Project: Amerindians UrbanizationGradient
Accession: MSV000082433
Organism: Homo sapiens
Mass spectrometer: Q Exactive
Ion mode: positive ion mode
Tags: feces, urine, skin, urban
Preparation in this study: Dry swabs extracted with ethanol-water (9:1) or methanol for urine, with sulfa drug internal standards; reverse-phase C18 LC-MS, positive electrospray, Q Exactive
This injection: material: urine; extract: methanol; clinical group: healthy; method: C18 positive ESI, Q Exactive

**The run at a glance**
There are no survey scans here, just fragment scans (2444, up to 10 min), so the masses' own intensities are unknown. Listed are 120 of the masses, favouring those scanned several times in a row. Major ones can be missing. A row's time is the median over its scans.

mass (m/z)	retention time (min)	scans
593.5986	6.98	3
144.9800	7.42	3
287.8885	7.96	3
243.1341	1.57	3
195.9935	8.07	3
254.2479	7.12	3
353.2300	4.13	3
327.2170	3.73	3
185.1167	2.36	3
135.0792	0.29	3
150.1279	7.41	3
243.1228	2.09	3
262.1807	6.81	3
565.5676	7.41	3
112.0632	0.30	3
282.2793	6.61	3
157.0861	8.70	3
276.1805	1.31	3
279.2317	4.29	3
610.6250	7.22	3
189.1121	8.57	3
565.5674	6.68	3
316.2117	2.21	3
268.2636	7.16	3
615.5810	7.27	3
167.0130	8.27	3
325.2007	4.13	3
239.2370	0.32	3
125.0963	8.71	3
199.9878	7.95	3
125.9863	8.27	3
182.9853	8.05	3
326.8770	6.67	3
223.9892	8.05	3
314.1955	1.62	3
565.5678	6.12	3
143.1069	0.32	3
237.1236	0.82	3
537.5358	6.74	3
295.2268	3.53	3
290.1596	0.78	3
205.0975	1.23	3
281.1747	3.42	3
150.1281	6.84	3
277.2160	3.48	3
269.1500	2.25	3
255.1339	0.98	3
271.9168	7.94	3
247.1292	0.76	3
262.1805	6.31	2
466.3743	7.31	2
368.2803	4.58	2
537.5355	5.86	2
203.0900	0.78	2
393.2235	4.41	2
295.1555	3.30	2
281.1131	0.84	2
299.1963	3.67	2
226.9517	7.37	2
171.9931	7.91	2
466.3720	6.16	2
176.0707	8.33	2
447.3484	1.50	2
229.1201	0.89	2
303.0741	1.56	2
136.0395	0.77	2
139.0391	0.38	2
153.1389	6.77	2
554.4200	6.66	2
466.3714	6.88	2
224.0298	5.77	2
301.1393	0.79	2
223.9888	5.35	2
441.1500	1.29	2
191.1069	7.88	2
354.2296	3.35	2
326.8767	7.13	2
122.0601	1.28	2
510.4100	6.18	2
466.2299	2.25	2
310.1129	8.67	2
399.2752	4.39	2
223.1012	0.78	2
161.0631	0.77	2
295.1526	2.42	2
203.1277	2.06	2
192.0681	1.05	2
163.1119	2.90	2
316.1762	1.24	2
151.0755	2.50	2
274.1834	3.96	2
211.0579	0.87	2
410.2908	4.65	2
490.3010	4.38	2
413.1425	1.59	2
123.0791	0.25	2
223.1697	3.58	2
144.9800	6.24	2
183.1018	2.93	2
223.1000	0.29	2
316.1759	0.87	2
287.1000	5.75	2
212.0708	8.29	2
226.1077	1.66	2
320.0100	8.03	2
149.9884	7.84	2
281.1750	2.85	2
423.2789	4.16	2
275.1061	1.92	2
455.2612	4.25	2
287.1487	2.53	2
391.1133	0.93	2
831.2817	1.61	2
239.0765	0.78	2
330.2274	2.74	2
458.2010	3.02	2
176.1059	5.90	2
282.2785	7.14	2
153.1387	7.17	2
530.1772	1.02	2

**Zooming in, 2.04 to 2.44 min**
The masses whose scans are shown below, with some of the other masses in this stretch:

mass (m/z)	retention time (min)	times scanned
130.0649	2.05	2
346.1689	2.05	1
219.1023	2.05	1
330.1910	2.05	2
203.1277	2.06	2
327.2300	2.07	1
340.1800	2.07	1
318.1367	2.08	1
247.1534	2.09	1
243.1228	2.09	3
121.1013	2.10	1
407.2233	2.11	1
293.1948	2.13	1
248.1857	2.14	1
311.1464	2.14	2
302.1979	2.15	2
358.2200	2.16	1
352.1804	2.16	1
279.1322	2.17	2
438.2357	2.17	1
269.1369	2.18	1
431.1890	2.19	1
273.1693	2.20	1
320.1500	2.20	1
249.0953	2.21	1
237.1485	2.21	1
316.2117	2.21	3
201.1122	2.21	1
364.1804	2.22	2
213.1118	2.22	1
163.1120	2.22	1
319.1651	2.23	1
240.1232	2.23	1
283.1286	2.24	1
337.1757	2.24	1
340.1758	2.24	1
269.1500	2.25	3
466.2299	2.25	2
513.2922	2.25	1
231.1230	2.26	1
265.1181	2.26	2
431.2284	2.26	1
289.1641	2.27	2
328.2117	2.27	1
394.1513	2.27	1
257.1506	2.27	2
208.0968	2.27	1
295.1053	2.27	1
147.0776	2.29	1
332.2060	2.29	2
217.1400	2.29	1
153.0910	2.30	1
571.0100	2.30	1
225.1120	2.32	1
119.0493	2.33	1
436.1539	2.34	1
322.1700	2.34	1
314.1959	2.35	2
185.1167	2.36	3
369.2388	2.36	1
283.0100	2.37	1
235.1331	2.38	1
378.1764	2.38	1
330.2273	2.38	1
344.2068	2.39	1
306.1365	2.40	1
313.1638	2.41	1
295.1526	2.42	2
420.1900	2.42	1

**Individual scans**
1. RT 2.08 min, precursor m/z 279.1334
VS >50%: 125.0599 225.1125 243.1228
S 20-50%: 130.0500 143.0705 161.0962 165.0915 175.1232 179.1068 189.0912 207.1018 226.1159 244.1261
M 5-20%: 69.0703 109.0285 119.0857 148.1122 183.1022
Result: Tentative composition C12H20N2NaO4+. A better scan would help confirm this.

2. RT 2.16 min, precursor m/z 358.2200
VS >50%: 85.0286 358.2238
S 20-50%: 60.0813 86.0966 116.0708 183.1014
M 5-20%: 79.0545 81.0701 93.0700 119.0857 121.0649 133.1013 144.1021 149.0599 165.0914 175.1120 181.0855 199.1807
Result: Assigned ions: 86.0966 C5H12N+, 85.0286 C4H5O2+, 60.0813 C3H10N+. Likely formula C18H31NO6 ([M+H]+, ion C18H32NO6+). Class: Fatty Acyls.

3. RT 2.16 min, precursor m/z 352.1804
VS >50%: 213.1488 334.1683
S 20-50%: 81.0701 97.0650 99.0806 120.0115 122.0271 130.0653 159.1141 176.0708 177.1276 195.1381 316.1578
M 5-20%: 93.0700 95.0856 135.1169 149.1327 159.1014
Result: Fragment formulas: 334.1683 C15H28NO5S+, 213.1488 C12H21O3+, 195.1381 C12H19O2+, 130.0653 C9H8N+, 97.0650 C6H9O+, 81.0701 C6H9+. Likely formula C15H29NO6S ([M+H]+, ion C15H30NO6S+). Class: Carboxylic acids and derivatives.

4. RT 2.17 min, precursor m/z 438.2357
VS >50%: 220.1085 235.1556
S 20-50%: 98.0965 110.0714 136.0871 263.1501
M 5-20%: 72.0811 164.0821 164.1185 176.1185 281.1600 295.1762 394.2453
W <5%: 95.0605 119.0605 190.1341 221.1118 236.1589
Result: Mass differences fit CO2 to 394.2453, C8H13NO5 to 235.1556. By mass alone: 98.0965 C6H12N+, 72.0811 C4H10N+. No formula scored well. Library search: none.

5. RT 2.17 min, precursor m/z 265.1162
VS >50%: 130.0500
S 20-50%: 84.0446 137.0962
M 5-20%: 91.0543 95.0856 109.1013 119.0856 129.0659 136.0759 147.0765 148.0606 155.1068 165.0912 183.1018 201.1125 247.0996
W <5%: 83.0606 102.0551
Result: Tentative composition C11H18N2NaO4+. This ion alone may not settle the call.

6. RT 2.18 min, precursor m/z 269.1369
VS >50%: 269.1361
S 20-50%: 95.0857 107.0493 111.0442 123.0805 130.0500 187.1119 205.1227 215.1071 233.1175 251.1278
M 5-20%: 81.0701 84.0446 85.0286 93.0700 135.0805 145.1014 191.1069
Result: By mass alone: 145.1014 C11H13+, 95.0857 C7H11+, 93.0700 C7H9+, 85.0286 C4H5O2+, 84.0446 C4H6NO+. No formula scored well. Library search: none.

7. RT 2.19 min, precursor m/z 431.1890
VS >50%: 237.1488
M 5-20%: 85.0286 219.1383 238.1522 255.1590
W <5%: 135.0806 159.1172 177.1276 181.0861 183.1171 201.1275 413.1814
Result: Assigned product ions: 255.1590 C14H23O4+, 237.1488 C14H21O3+, 219.1383 C14H19O2+. Likely formula C20H30O10 ([M+H]+, ion C20H31O10+).

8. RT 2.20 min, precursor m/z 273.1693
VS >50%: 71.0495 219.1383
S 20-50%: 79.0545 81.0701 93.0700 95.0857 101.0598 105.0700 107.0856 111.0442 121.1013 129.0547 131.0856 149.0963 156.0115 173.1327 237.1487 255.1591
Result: Assigned product ions: 219.1383 C14H19O2+, 131.0856 C10H11+, 71.0495 C4H7O+. Likely formula C14H24O5 ([M+H]+, ion C14H25O5+).

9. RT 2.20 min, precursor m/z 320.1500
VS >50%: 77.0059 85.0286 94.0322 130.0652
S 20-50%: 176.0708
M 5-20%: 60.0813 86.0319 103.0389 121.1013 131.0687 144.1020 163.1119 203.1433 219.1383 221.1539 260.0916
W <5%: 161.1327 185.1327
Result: Tentative composition C17H22NO5+. This ion alone may not settle the call.

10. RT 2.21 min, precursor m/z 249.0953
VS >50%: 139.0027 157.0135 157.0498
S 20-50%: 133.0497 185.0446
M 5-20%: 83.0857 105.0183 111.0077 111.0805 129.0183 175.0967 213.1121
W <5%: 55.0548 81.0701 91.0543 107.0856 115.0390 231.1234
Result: Assigned product ions: 185.0446 C8H9O5+, 157.0498 C7H9O4+, 133.0497 C5H9O4+. Likely formula C10H16O7 ([M+H]+, ion C10H17O7+).

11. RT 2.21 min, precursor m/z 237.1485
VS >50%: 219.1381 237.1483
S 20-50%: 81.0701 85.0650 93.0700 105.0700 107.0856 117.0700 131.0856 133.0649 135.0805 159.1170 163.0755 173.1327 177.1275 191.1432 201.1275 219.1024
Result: Assigned product ions: 219.1381 C14H19O2+, 201.1275 C14H17O+, 159.1170 C12H15+, 135.0805 C9H11O+. Composition C14H21O3+; not identified further.

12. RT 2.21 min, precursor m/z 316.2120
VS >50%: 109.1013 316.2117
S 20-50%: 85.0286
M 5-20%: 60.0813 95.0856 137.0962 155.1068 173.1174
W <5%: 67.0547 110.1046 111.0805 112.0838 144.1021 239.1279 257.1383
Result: Fragments: 109.1013 C8H13+, 85.0286 C4H5O2+. A weak lead: CAR 9:1;O, C16H29NO5, [M+H]+.

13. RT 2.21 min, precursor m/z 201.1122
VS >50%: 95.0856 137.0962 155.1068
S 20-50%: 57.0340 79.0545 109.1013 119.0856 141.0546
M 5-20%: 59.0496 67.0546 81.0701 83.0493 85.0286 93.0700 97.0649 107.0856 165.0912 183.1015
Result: Assigned product ions: 155.1068 C9H15O2+, 137.0962 C9H13O+, 119.0856 C9H11+, 109.1013 C8H13+, 95.0856 C7H11+, 57.0340 C3H5O+. Composition C10H17O4+; not identified further.

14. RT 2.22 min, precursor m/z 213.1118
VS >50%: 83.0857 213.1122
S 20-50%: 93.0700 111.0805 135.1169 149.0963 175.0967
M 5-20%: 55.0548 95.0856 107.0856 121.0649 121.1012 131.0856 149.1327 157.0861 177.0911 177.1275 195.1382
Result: Fragment formulas: 175.0967 C8H15O4+, 135.1169 C10H15+, 111.0805 C7H11O+, 83.0857 C6H11+. Composition C11H17O4+; not identified further.

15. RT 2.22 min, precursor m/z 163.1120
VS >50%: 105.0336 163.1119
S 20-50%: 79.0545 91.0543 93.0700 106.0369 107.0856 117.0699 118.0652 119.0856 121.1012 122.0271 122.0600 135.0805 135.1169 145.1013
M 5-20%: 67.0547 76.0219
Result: Assigned ions: 135.1169 C10H15+, 105.0336 C7H5O+, 93.0700 C7H9+, 79.0545 C6H7+. Composition C11H15O+; not identified further.

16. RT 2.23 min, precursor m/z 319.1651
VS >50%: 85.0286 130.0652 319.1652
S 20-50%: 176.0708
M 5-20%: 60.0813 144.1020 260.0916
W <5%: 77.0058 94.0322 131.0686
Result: Mass differences fit C3H9N to 260.0916. Peaks explained: 176.0708 C10H10NO2+, 130.0652 C9H8N+, 85.0286 C4H5O2+. Likely C[N+](C)(C)CC(CC(=O)[O-])OC(=O)Cc1c[nH]c2ccccc12 (C17H22N2O4, [M+H]+).
Structure candidates for C17H22N2O4 [M+H]+, most likely first: 0.72 C[N+](C)(C)CC(CC(=O)[O-])OC(=O)Cc1c[nH]c2ccccc12; 0.28 none of these

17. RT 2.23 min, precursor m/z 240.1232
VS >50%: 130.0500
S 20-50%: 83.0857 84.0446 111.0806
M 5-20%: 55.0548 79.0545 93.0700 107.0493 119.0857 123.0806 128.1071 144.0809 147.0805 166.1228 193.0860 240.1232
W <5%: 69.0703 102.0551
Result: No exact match. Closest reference: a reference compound, CCCCC=CC(=O)NC(CCC(N)=O)C(=O)O ([M+H]+ 257.1496), shifted by -17.0265 (-H3N). That gives C12H18NO4+. Treat the relationship as a lead only.

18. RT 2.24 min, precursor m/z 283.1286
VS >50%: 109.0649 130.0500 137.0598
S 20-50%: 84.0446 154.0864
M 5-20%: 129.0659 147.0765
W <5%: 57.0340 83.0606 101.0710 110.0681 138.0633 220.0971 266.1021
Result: Assigned ions: 137.0598 C8H9O2+, 130.0500 C5H8NO3+, 109.0649 C7H9O+. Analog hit: a known compound | CC=CC=CC(=O)NC(CCC(N)=O)C(=O)O | [M+H]+ | delta +42.0106 | +C2H2O. Likely C13H18N2O5, observed as [M+H]+. Treat the relationship as a lead only.

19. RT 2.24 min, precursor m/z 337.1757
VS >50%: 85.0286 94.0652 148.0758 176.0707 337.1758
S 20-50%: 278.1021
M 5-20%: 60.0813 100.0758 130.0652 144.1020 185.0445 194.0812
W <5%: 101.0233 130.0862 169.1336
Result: Assigned ions: 176.0707 C10H10NO2+, 148.0758 C9H10NO+, 94.0652 C6H8N+, 85.0286 C4H5O2+. Likely formula C17H24N2O5 ([M+H]+, ion C17H25N2O5+).
Structure candidates for C17H24N2O5 [M+H]+, most likely first: 0.22 C[N+](C)(C)CC(CC(=O)[O-])OC(=O)CCC(=O)Nc1ccccc1 (in silico); 0.78 none of these

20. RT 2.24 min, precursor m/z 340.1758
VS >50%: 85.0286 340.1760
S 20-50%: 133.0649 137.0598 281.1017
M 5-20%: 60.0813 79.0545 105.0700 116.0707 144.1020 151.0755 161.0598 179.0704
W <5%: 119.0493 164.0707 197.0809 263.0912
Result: Mass differences fit C3H9N to 281.1017. Fragments: 137.0598 C8H9O2+, 133.0649 C9H9O+, 85.0286 C4H5O2+. Likely formula C17H25NO6 ([M+H]+, ion C17H26NO6+).

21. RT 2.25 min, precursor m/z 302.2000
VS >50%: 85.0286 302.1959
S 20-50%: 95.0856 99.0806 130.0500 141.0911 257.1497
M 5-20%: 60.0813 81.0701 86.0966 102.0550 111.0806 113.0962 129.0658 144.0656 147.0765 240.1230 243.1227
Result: By mass alone: 102.0550 C4H8NO2+, 95.0856 C7H11+, 86.0966 C5H12N+, 85.0286 C4H5O2+, 60.0813 C3H10N+. No formula scored well. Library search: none.

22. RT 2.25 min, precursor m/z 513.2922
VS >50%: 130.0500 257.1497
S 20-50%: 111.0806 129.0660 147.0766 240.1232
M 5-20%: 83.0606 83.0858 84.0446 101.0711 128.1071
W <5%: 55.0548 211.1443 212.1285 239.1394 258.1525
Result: Assigned product ions: 257.1497 C12H21N2O4+, 147.0766 C5H11N2O3+, 130.0500 C5H8NO3+, 129.0660 C5H9N2O2+. Tentative composition C24H41N4O8+.

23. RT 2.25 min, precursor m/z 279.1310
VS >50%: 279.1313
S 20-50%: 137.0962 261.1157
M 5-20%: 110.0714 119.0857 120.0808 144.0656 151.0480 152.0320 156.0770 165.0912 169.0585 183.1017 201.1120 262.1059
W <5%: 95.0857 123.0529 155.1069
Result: Likely formula C12H20N2O4 ([M+Na]+, ion C12H20N2NaO4+). A better scan would help confirm this.

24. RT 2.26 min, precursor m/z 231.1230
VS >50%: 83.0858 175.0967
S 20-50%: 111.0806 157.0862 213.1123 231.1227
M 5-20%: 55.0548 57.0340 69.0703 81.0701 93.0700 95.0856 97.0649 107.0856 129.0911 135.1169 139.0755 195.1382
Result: Fragments: 175.0967 C8H15O4+, 83.0858 C6H11+. Likely formula C11H18O5 ([M+H]+, ion C11H19O5+).
Structure candidates for C11H18O5 [M+H]+, most likely first: 0.28 8-(oxiran-2-ylmethoxy)-8-oxooctanoic acid, O=C(O)CCCCCCC(=O)OCC1CO1; 0.72 none of these

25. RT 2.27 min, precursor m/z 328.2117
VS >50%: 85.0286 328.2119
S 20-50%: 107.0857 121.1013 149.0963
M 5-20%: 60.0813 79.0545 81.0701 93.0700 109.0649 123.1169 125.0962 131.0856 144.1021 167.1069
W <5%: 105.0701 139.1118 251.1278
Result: Assigned ions: 149.0963 C10H13O+, 121.1013 C9H13+, 107.0857 C8H11+, 85.0286 C4H5O2+. acylcarnitine; CAR 10:2;O; C17H29NO5; [M+H]+.

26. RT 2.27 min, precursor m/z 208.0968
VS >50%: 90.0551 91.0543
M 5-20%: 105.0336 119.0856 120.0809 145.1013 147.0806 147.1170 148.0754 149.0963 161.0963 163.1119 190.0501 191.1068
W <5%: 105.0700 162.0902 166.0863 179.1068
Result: Peaks explained: 91.0543 C7H7+, 90.0551 C3H8NO2+. Likely formula C11H13NO3 ([M+H]+, ion C11H14NO3+).
Structure candidates for C11H13NO3 [M+H]+, most likely first: 0.20 phenylacetylalanine, CC(NC(=O)Cc1ccccc1)C(=O)O; 0.80 none of these

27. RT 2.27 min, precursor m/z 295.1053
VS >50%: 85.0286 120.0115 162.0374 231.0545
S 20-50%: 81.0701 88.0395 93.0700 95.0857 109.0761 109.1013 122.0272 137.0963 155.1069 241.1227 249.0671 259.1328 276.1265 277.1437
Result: By mass alone: 109.1013 C8H13+, 95.0857 C7H11+, 93.0700 C7H9+, 85.0286 C4H5O2+, 81.0701 C6H9+. No formula scored well. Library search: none.

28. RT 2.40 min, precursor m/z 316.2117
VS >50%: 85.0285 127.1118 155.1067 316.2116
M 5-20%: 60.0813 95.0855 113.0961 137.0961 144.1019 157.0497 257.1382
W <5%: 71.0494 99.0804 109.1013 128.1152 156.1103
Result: Assigned ions: 155.1067 C9H15O2+, 127.1118 C8H15O+, 85.0285 C4H5O2+, 60.0813 C3H10N+. Lipid: CAR 9:1;O (C16H29NO5, [M+H]+). Only the carbons, unsaturation and extra oxygens of the chain are known.

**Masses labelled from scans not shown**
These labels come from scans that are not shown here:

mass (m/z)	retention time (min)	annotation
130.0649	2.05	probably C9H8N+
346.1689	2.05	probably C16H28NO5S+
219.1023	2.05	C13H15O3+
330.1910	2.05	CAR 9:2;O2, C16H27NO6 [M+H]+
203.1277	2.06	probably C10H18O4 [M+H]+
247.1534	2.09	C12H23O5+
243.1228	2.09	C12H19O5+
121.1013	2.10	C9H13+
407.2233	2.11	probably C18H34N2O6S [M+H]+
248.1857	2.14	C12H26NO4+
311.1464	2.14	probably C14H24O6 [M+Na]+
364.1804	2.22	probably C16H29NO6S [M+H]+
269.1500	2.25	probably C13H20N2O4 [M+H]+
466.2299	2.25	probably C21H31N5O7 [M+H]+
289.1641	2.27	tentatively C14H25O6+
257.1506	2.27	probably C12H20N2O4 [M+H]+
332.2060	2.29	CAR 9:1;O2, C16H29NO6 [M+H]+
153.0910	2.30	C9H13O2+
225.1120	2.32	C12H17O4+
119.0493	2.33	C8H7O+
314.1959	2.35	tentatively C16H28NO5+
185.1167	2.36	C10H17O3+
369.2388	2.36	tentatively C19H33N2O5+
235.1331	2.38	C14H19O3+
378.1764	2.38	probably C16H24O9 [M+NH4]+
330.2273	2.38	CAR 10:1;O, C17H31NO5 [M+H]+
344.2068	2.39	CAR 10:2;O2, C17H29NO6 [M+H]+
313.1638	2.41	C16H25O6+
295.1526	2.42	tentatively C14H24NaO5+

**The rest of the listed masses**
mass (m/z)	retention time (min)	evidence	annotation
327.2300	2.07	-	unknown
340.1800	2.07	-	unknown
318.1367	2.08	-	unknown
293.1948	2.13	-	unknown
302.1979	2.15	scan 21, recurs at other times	unknown (perhaps background, or a peak's tail)
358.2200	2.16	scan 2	probably C18H31NO6 [M+H]+
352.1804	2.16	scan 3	probably C15H29NO6S [M+H]+
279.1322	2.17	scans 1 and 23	probably C12H20N2O4 [M+Na]+
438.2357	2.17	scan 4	unknown
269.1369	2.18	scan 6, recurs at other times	unknown (perhaps background, or a peak's tail)
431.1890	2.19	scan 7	probably C20H30O10 [M+H]+
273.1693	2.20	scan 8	probably C14H24O5 [M+H]+
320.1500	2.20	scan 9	tentatively C17H22NO5+
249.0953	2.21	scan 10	probably C10H16O7 [M+H]+
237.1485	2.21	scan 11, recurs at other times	C14H21O3+ (perhaps background, or a peak's tail)
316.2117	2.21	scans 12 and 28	CAR 9:1;O, C16H29NO5 [M+H]+
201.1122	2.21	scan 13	C10H17O4+
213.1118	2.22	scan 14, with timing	probably [M+H-H2O]+ of the molecule that gives 231.1230 (C11H18O5)
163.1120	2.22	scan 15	C11H15O+
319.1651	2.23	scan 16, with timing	likely C[N+](C)(C)CC(CC(=O)[O-])OC(=O)Cc1c[nH]c2ccccc12, C17H22N2O4 [M+H]+, though it may just be [M+H-H2O]+ of the molecule that gives 337.1757 (C17H24N2O5)
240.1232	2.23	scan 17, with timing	probably [M+H-NH3]+ of the molecule that gives 257.1506 (C12H20N2O4)
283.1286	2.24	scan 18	probably C13H18N2O5 [M+H]+
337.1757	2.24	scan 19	probably C17H24N2O5 [M+H]+
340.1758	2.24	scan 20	probably C17H25NO6 [M+H]+
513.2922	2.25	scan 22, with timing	probably [2M+H]+ of the molecule that gives 257.1506 (C12H20N2O4)
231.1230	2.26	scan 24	probably C11H18O5 [M+H]+
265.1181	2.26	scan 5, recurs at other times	tentatively C11H18N2NaO4+ (perhaps background, or a peak's tail)
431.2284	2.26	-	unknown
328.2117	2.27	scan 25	CAR 10:2;O, C17H29NO5 [M+H]+
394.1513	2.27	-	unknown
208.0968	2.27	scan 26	probably C11H13NO3 [M+H]+
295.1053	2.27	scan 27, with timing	probably [M+K]+ of the molecule that gives 257.1506 (C12H20N2O4)
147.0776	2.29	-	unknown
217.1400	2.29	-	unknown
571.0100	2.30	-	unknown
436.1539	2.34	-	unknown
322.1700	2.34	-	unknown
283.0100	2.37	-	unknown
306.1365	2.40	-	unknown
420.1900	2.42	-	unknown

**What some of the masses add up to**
- At 2.26 min, 2 masses probably come from one molecule, C11H18O5: 231.1230 [M+H]+ and 213.1118 [M+H-H2O]+.
- At 2.27 min, 4 masses probably come from one molecule, C12H20N2O4: 257.1506 [M+H]+, 295.1053 [M+K]+, 513.2922 [2M+H]+ and 240.1232 [M+H-NH3]+.